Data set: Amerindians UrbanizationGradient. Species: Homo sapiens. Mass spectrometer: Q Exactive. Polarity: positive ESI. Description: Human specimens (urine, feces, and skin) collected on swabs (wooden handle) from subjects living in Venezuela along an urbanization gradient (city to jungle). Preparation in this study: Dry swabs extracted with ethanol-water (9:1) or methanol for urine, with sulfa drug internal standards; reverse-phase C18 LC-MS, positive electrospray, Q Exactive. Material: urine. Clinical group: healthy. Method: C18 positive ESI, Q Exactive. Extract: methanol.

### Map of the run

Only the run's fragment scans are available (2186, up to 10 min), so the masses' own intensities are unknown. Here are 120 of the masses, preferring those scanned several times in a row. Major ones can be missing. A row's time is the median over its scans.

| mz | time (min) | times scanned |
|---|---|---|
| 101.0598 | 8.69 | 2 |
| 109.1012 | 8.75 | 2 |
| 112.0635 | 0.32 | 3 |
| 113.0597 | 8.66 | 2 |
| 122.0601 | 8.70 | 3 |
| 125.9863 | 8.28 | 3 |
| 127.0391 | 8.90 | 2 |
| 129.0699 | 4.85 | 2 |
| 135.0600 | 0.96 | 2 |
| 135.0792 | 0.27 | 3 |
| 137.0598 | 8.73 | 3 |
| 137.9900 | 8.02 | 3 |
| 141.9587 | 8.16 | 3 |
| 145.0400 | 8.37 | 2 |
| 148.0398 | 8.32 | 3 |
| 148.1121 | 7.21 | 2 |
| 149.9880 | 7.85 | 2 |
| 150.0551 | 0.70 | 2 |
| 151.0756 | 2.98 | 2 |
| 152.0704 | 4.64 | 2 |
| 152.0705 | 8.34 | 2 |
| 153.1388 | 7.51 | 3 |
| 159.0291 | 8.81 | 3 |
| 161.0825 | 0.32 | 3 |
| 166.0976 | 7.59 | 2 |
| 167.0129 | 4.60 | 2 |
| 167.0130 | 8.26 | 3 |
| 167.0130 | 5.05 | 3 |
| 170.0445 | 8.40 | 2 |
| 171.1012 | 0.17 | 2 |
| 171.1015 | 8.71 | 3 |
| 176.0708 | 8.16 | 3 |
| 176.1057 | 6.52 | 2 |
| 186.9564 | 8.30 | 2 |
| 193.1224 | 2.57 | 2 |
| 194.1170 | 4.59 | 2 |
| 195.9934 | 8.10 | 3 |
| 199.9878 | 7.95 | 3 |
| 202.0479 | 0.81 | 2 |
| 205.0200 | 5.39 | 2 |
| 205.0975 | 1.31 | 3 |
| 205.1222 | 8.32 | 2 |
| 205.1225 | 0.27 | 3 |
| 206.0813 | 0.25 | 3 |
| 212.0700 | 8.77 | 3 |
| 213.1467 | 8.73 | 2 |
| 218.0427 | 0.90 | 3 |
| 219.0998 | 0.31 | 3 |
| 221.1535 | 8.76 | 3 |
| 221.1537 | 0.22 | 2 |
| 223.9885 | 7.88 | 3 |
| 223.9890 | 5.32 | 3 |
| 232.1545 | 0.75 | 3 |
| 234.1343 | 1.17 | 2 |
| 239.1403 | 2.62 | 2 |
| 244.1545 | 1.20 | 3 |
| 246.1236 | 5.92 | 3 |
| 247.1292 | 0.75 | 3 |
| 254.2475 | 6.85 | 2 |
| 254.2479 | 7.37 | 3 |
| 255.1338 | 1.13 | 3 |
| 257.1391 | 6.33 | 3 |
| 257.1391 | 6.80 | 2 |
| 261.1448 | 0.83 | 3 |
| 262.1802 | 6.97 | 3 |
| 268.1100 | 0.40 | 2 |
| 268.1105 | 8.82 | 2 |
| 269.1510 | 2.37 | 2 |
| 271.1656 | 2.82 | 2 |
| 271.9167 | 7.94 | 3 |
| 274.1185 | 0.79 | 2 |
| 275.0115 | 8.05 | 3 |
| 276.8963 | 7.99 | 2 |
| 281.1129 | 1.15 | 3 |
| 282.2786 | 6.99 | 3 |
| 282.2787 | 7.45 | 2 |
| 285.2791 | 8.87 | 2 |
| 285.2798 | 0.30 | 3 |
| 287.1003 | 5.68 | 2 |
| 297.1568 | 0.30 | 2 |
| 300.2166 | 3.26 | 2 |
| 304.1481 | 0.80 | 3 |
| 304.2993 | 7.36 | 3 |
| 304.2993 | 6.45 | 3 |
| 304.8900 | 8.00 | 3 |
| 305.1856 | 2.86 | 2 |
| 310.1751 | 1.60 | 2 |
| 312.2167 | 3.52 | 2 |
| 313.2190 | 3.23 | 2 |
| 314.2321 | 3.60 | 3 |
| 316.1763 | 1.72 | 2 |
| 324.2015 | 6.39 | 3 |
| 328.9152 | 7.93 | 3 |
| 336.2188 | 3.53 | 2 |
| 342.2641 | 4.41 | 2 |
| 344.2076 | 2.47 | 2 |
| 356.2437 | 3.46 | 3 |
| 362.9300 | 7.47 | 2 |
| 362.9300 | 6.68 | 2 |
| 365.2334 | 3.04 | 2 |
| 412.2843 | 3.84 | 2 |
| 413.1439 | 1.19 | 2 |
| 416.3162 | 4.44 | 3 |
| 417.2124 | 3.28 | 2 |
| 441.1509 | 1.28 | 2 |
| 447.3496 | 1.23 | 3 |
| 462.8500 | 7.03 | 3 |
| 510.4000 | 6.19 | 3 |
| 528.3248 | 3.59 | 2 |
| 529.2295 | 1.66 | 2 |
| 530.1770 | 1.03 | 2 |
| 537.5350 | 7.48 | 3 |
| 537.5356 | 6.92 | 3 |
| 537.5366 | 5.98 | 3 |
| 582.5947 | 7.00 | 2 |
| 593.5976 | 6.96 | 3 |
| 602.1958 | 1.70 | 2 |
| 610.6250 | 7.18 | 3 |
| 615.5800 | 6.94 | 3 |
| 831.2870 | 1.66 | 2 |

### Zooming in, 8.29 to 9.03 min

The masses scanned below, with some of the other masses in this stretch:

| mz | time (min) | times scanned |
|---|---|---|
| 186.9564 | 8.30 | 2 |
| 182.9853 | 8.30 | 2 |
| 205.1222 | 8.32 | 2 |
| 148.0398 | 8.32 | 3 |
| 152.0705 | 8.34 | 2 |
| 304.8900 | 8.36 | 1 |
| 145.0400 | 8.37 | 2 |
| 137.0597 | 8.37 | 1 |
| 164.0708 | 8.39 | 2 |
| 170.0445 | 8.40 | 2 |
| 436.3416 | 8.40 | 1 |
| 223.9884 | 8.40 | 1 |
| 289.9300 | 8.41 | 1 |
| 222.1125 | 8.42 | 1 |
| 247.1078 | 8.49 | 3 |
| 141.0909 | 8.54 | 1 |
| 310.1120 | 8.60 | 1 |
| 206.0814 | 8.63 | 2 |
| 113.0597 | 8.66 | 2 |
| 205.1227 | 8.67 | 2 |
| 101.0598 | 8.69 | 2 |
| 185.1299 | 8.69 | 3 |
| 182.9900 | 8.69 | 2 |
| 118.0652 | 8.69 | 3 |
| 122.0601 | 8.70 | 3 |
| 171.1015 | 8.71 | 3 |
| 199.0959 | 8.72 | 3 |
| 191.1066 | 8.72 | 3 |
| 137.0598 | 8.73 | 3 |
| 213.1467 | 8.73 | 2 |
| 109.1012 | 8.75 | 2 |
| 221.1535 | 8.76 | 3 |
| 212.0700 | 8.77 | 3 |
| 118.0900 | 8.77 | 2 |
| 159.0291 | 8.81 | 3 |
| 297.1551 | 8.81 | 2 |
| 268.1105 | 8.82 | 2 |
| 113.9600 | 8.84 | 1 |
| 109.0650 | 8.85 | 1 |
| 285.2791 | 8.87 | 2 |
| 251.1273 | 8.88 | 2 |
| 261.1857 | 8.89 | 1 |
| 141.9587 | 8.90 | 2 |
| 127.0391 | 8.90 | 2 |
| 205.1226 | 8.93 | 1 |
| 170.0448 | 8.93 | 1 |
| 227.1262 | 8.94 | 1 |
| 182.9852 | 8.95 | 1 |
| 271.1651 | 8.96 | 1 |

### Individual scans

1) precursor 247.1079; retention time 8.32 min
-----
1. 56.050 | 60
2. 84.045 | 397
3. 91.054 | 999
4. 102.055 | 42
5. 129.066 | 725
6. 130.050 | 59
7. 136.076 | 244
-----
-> Level 2: Antineoplaston A10 | C13H14N2O3 | [M+H]+ | C(C(=O)NC1CCC(=O)NC1=O)c1ccccc1 Stereochemistry is not determined.
Peaks:
m/z 56.050 C3H6N+
m/z 84.045 C4H6NO+
m/z 91.054 C7H7+ benzyl/tropylium
m/z 129.066 C5H9N2O2+ (piece *NC1CCC(=O)NC1=O)
m/z 136.076 C8H10NO+ (piece *NC(=O)Cc1ccccc1)

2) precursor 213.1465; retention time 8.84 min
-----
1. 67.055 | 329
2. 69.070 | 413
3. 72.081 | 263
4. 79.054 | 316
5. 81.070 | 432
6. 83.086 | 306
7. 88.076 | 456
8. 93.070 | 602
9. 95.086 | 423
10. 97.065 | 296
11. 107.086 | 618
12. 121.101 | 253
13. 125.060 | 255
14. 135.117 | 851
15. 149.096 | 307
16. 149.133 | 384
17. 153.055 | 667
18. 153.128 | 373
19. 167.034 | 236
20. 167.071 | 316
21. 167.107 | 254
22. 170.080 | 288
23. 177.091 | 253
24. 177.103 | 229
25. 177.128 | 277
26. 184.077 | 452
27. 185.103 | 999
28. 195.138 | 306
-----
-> Unassigned.

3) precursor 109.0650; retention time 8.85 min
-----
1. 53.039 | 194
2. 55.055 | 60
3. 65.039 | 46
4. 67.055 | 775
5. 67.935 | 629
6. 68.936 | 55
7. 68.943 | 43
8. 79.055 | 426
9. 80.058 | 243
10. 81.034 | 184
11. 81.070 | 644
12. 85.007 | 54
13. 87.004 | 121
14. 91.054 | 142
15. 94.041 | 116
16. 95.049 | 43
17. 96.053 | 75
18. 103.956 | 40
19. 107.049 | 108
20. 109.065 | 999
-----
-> Ion C7H9O+, likely [M+H]+ of C7H8O; structure open.
Peaks:
m/z 53.039 C4H5+
m/z 55.055 C4H7+
m/z 65.039 C5H5+
m/z 67.055 C5H7+
m/z 79.055 C6H7+
m/z 81.034 C5H5O+
m/z 81.070 C6H9+
m/z 91.054 C7H7+
m/z 94.041 C6H6O+•
m/z 95.049 C6H7O+
m/z 109.065 C7H9O+ precursor

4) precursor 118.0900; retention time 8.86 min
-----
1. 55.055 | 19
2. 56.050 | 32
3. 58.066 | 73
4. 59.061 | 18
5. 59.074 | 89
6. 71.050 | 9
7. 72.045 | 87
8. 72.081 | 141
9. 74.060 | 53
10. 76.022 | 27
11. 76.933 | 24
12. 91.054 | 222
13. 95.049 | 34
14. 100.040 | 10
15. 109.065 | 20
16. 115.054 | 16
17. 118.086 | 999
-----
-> No confident match or formula.

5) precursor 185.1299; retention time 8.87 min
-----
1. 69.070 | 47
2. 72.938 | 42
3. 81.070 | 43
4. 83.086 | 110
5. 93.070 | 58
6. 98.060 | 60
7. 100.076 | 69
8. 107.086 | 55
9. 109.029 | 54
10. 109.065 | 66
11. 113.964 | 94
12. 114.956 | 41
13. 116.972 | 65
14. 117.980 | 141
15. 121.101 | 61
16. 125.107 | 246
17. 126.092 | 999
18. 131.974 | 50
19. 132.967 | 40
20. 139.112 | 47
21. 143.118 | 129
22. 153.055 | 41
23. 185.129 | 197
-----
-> Ion C9H17N2O2+, likely [M+H]+ of C9H16N2O2; structure open.
Chance of each structure for C9H16N2O2 [M+H]+:
N-[3-(2-oxopyrrolidin-1-yl)propyl]acetamide, CC(=O)NCCCN1CCCC1=O, p=0.24
none of these, p=0.76
Peaks:
m/z 69.070 C5H9+
m/z 81.070 C6H9+
m/z 83.086 C6H11+
m/z 93.070 C7H9+
m/z 98.060 C5H8NO+
m/z 100.076 C5H10NO+
m/z 107.086 C8H11+
m/z 109.065 C7H9O+
m/z 125.107 C7H13N2+
m/z 126.092 C7H12NO+
m/z 143.118 C7H15N2O+
m/z 185.129 C9H17N2O2+ precursor

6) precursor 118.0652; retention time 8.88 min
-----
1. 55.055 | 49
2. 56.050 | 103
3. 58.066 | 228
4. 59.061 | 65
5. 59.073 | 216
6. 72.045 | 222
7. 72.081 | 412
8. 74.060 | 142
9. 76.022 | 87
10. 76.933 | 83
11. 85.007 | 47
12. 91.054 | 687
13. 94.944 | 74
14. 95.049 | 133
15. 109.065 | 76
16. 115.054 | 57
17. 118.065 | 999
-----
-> Ion formula C8H8N+; adduct and structure open.

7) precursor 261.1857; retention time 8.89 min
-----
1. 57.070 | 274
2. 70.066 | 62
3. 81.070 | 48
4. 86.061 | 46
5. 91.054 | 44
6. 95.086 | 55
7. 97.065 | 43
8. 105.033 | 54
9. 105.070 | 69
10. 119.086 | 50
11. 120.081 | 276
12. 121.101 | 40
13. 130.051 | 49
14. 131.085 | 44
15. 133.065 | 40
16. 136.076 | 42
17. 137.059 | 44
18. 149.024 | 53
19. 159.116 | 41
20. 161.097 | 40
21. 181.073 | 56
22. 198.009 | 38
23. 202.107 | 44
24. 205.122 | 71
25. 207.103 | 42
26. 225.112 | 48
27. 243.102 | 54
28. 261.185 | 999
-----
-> By mass alone: 131.085 C10H11+, 121.101 C9H13+, 119.086 C9H11+, 105.070 C8H9+, 95.086 C7H11+, 91.054 C7H7+, 81.070 C6H9+, 70.066 C4H8N+, 57.070 C4H9+. Often a marker: 91.054 (benzyl or tropylium), 70.066 (proline immonium); isomers are possible.

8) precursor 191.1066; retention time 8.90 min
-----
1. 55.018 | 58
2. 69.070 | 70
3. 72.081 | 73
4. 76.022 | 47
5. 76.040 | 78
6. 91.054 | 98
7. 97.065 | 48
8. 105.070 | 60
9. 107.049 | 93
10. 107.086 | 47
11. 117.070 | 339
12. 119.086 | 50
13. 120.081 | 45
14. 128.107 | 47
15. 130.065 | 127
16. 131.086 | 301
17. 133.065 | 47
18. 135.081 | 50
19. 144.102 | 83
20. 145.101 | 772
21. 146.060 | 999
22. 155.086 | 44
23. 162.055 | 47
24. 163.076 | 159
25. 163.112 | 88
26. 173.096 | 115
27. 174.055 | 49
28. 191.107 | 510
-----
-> Ion formula C12H15O2+; adduct and structure open.
Chance of each structure:
Ligustilide, CCCC=C1OC(=O)C2=C1CCC=C2 as [M+H]+, p=0.08
2-[4-oxo-5-[(Z)-pent-2-enyl]cyclopent-2-en-1-yl]acetic acid, CCC=CCC1C(=O)C=CC1CC(=O)O as [M+H-H2O]+, p=0.04
none of these, p=0.88
Peaks:
m/z 55.018 C3H3O+
m/z 69.070 C5H9+
m/z 91.054 C7H7+
m/z 97.065 C6H9O+
m/z 105.070 C8H9+
m/z 107.049 C7H7O+
m/z 107.086 C8H11+
m/z 117.070 C9H9+
m/z 119.086 C9H11+
m/z 131.086 C10H11+
m/z 133.065 C9H9O+
m/z 135.081 C9H11O+
m/z 145.101 C11H13+
m/z 155.086 C12H11+
m/z 163.076 C10H11O2+
m/z 163.112 C11H15O+
m/z 173.096 C12H13O+
m/z 191.107 C12H15O2+ precursor

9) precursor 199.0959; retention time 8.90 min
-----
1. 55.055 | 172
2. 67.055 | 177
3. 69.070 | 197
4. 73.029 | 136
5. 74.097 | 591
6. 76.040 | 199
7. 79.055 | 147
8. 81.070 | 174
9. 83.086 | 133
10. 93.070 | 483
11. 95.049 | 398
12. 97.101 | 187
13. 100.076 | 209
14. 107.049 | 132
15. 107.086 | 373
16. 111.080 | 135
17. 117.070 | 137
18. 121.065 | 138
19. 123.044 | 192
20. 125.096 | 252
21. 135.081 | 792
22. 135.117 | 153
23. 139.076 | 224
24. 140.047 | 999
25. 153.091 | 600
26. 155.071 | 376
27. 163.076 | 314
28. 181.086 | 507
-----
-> Ion C10H15O4+, likely [M+H]+ of C10H14O4; structure open.
Peaks:
m/z 55.055 C4H7+
m/z 67.055 C5H7+
m/z 69.070 C5H9+
m/z 73.029 C3H5O2+
m/z 79.055 C6H7+
m/z 81.070 C6H9+
m/z 83.086 C6H11+
m/z 93.070 C7H9+
m/z 95.049 C6H7O+
m/z 97.101 C7H13+
m/z 107.049 C7H7O+
m/z 107.086 C8H11+
m/z 111.080 C7H11O+
m/z 117.070 C9H9+
m/z 121.065 C8H9O+
m/z 123.044 C7H7O2+
m/z 125.096 C8H13O+
m/z 135.081 C9H11O+
m/z 139.076 C8H11O2+
m/z 140.047 C7H8O3+•
m/z 153.091 C9H13O2+
m/z 155.071 C8H11O3+
m/z 163.076 C10H11O2+
m/z 181.086 C10H13O3+

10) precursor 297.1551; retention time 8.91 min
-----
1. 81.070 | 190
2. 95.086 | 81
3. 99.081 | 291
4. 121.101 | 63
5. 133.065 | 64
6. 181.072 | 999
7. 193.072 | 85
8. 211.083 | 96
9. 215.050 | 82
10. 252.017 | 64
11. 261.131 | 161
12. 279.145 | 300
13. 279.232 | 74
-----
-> Ion C13H21N4O4+, likely [M+H]+ of C13H20N4O4; structure open. Class: Imidazopyrimidines.
Chance of each structure for C13H20N4O4 [M+H]+:
1-(5,6-dihydroxyhexyl)-3,7-dimethylpurine-2,6-dione, Cn1cnc2c1c(=O)n(CCCCC(O)CO)c(=O)n2C, p=0.14
1-(4,5-dihydroxyhexyl)-3,7-dimethylpurine-2,6-dione, CC(O)C(O)CCCn1c(=O)c2c(ncn2C)n(C)c1=O, p=0.05
none of these, p=0.81
Peaks:
m/z 81.070 C6H9+
m/z 95.086 C7H11+
m/z 99.081 C6H11O+
m/z 121.101 C9H13+
m/z 133.065 C9H9O+
m/z 181.072 C7H9N4O2+
m/z 193.072 C8H9N4O2+
m/z 211.083 C8H11N4O3+
m/z 279.145 C13H19N4O3+

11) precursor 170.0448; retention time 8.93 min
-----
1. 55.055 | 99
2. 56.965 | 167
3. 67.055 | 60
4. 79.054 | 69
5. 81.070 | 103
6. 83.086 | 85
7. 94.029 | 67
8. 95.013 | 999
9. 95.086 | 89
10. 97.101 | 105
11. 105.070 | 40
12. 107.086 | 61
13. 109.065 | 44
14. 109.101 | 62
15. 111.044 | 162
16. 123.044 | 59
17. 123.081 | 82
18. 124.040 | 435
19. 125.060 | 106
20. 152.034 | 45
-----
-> [M+H]+ of C7H7NO4; probably N-(2-furoyl)glycine, O=C(O)CNC(=O)c1ccco1 or a near isomer.
Chance of each structure for C7H7NO4 [M+H]+:
N-(2-furoyl)glycine, O=C(O)CNC(=O)c1ccco1, p=0.50
none of these, p=0.50
Peaks:
m/z 55.055 C4H7+
m/z 67.055 C5H7+
m/z 79.054 C6H7+
m/z 94.029 C5H4NO+
m/z 95.013 C5H3O2+
m/z 111.044 C6H7O2+
m/z 124.040 C6H6NO2+
m/z 152.034 C7H6NO3+

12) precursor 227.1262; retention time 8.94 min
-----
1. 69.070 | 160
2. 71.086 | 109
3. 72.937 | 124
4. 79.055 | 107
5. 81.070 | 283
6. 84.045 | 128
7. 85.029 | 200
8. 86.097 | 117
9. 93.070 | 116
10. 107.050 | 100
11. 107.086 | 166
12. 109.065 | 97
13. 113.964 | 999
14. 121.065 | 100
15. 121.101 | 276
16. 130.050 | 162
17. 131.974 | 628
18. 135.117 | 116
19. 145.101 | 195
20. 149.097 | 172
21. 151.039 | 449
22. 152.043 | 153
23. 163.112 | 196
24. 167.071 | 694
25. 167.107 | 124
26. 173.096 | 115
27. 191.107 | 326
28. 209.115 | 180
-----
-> Precursor loses H2O to 209.115. By mass alone: 163.112 C11H15O+, 121.101 C9H13+, 109.065 C7H9O+, 107.086 C8H11+, 93.070 C7H9+, 86.097 C5H12N+, 85.029 C4H5O2+, 81.070 C6H9+, 79.055 C6H7+, 71.086 C5H11+, 69.070 C5H9+.

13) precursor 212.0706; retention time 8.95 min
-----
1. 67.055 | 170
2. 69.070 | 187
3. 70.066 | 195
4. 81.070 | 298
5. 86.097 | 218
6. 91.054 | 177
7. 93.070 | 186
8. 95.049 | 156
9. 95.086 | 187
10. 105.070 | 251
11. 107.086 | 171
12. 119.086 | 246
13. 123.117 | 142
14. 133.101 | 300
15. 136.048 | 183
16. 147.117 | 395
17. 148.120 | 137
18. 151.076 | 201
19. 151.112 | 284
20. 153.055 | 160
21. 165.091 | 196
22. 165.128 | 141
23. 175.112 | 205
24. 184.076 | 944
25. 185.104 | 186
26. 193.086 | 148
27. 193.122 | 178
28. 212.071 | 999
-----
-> Precursor loses CO to 184.076. By mass alone: 151.076 C9H11O2+, 133.101 C10H13+, 91.054 C7H7+, 70.066 C4H8N+, 69.070 C5H9+, 67.055 C5H7+. Often a marker: 91.054 (benzyl or tropylium), 70.066 (proline immonium); isomers are possible.

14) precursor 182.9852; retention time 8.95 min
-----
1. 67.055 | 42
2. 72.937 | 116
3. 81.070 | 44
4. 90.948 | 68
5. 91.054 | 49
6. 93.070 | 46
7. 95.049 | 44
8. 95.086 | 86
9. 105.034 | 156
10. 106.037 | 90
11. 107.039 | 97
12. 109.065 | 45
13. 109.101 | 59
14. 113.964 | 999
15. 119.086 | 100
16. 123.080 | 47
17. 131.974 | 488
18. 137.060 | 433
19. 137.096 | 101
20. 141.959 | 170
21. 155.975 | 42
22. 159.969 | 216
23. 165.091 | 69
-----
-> Likely iron adduct ion: FeC5H7N2O2+. A better scan would help confirm this.

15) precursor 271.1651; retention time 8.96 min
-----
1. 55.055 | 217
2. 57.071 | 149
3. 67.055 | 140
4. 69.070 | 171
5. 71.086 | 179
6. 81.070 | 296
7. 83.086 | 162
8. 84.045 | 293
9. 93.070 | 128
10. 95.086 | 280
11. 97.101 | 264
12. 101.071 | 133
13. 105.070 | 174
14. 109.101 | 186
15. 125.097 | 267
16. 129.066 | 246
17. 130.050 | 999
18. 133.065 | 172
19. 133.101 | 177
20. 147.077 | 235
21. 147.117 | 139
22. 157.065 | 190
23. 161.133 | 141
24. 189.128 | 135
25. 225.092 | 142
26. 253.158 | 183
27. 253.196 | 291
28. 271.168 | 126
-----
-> Likely the lipid FA 8:1 amide of glutamine (C13H22N2O4, [M+H]+).
Peaks:
m/z 55.055 C4H7+
m/z 57.071 C4H9+
m/z 67.055 C5H7+
m/z 69.070 C5H9+
m/z 71.086 C5H11+
m/z 81.070 C6H9+
m/z 83.086 C6H11+
m/z 84.045 C4H6NO+
m/z 93.070 C7H9+
m/z 95.086 C7H11+
m/z 97.101 C7H13+
m/z 101.071 C4H9N2O+
m/z 105.070 C8H9+
m/z 109.101 C8H13+
m/z 125.097 C8H13O+
m/z 129.066 C5H9N2O2+
m/z 130.050 C5H8NO3+
m/z 133.065 C9H9O+
m/z 133.101 C10H13+
m/z 147.077 C5H11N2O3+
m/z 147.117 C11H15+
m/z 157.065 C11H9O+
m/z 161.133 C12H17+
m/z 271.168 C13H23N2O4+ precursor

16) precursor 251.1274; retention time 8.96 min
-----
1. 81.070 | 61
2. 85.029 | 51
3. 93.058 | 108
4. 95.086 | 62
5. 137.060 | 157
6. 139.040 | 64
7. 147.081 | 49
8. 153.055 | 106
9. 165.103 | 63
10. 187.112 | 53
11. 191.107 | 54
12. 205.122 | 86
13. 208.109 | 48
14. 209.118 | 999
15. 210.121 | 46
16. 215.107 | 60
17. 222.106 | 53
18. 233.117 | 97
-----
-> Likely magnesium adduct ion: MgC14H17N3+.

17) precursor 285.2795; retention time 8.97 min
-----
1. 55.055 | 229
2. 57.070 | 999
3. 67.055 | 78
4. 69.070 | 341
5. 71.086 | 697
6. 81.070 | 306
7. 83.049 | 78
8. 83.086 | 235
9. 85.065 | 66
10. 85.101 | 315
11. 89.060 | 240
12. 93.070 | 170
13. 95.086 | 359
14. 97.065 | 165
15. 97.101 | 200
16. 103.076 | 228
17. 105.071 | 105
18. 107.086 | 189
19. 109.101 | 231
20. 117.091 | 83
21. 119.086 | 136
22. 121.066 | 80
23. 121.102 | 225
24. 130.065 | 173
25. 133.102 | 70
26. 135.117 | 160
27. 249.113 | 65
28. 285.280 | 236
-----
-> [M+H]+ of C18H36O2; probably stearic acid, CCCCCCCCCCCCCCCCCC(=O)O or a near isomer.
Chance of each structure for C18H36O2 [M+H]+:
stearic acid, CCCCCCCCCCCCCCCCCC(=O)O, p=0.25
ethyl hexadecanoate, CCCCCCCCCCCCCCCC(=O)OCC, p=0.06
none of these, p=0.69
Peaks:
m/z 55.055 C4H7+
m/z 57.070 C4H9+
m/z 67.055 C5H7+
m/z 69.070 C5H9+
m/z 71.086 C5H11+
m/z 81.070 C6H9+
m/z 83.049 C5H7O+
m/z 83.086 C6H11+
m/z 85.065 C5H9O+
m/z 85.101 C6H13+
m/z 93.070 C7H9+
m/z 95.086 C7H11+
m/z 97.065 C6H9O+
m/z 97.101 C7H13+
m/z 103.076 C5H11O2+
m/z 107.086 C8H11+
m/z 109.101 C8H13+
m/z 117.091 C6H13O2+
m/z 121.102 C9H13+
m/z 135.117 C10H15+
m/z 285.280 C18H37O2+ precursor

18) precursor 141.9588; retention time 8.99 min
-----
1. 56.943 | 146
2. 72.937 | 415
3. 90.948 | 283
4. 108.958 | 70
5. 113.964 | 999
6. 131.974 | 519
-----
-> Likely inorganic or metal-containing ion.

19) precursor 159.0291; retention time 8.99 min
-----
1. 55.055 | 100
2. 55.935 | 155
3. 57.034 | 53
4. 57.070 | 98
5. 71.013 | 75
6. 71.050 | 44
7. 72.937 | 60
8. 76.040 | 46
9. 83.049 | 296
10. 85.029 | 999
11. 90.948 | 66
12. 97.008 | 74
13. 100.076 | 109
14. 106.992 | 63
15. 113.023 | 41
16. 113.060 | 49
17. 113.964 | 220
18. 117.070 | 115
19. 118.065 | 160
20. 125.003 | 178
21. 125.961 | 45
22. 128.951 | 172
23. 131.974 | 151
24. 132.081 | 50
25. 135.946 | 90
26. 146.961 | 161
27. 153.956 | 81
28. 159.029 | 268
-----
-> Tentative composition C6H7O5+. The call may need more than this one scan.

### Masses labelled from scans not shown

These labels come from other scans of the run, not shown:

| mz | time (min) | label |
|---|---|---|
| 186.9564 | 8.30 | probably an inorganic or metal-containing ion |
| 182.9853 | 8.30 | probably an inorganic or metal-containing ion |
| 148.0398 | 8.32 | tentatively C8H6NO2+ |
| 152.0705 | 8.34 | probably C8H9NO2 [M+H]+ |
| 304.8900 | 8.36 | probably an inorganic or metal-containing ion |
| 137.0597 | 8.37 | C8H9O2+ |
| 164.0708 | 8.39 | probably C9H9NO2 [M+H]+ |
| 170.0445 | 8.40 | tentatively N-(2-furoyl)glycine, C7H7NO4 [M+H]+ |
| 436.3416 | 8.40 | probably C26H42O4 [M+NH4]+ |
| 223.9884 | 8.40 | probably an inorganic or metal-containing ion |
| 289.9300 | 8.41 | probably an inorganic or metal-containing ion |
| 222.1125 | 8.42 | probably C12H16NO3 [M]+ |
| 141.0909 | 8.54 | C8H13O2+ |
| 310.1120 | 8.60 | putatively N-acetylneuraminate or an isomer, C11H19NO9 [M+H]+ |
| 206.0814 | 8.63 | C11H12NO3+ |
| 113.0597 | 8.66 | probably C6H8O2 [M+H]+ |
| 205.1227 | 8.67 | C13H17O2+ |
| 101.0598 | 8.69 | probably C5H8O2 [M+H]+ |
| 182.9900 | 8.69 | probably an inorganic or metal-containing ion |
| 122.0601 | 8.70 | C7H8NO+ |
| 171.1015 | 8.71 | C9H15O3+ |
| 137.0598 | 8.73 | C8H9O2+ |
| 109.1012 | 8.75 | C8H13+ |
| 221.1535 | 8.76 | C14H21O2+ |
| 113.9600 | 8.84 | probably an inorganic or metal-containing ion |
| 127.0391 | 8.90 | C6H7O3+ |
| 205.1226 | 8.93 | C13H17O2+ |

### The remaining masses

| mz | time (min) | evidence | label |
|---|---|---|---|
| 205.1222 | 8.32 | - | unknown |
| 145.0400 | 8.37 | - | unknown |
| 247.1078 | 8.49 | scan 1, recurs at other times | putatively Antineoplaston A10, C13H14N2O3 [M+H]+ (perhaps background, or a peak's tail) |
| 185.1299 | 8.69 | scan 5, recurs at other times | probably C9H16N2O2 [M+H]+ (perhaps background, or a peak's tail) |
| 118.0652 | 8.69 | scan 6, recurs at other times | probably C8H8N+ (perhaps background, or a peak's tail) |
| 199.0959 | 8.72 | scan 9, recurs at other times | probably C10H14O4 [M+H]+ (perhaps background, or a peak's tail) |
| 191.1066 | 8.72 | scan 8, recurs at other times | C12H15O2+ (perhaps background, or a peak's tail) |
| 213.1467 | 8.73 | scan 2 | unknown |
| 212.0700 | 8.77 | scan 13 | unknown |
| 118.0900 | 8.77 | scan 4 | unknown |
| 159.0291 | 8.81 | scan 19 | tentatively C6H7O5+ |
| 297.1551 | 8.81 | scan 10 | probably C13H20N4O4 [M+H]+ |
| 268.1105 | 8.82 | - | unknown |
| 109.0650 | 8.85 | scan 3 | probably C7H8O [M+H]+ |
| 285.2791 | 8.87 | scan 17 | likely stearic acid or an isomer, C18H36O2 [M+H]+ |
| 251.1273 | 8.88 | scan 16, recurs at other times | probably a magnesium adduct ion (perhaps background, or a peak's tail) |
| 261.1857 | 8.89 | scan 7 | unknown |
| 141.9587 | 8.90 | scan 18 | probably an inorganic or metal-containing ion |
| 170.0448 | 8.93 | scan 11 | likely N-(2-furoyl)glycine or an isomer, C7H7NO4 [M+H]+ |
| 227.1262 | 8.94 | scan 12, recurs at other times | unknown (perhaps background, or a peak's tail) |
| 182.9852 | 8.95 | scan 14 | probably an iron adduct ion |
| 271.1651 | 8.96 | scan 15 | likely FA 8:1 amide of glutamine, C13H22N2O4 [M+H]+ |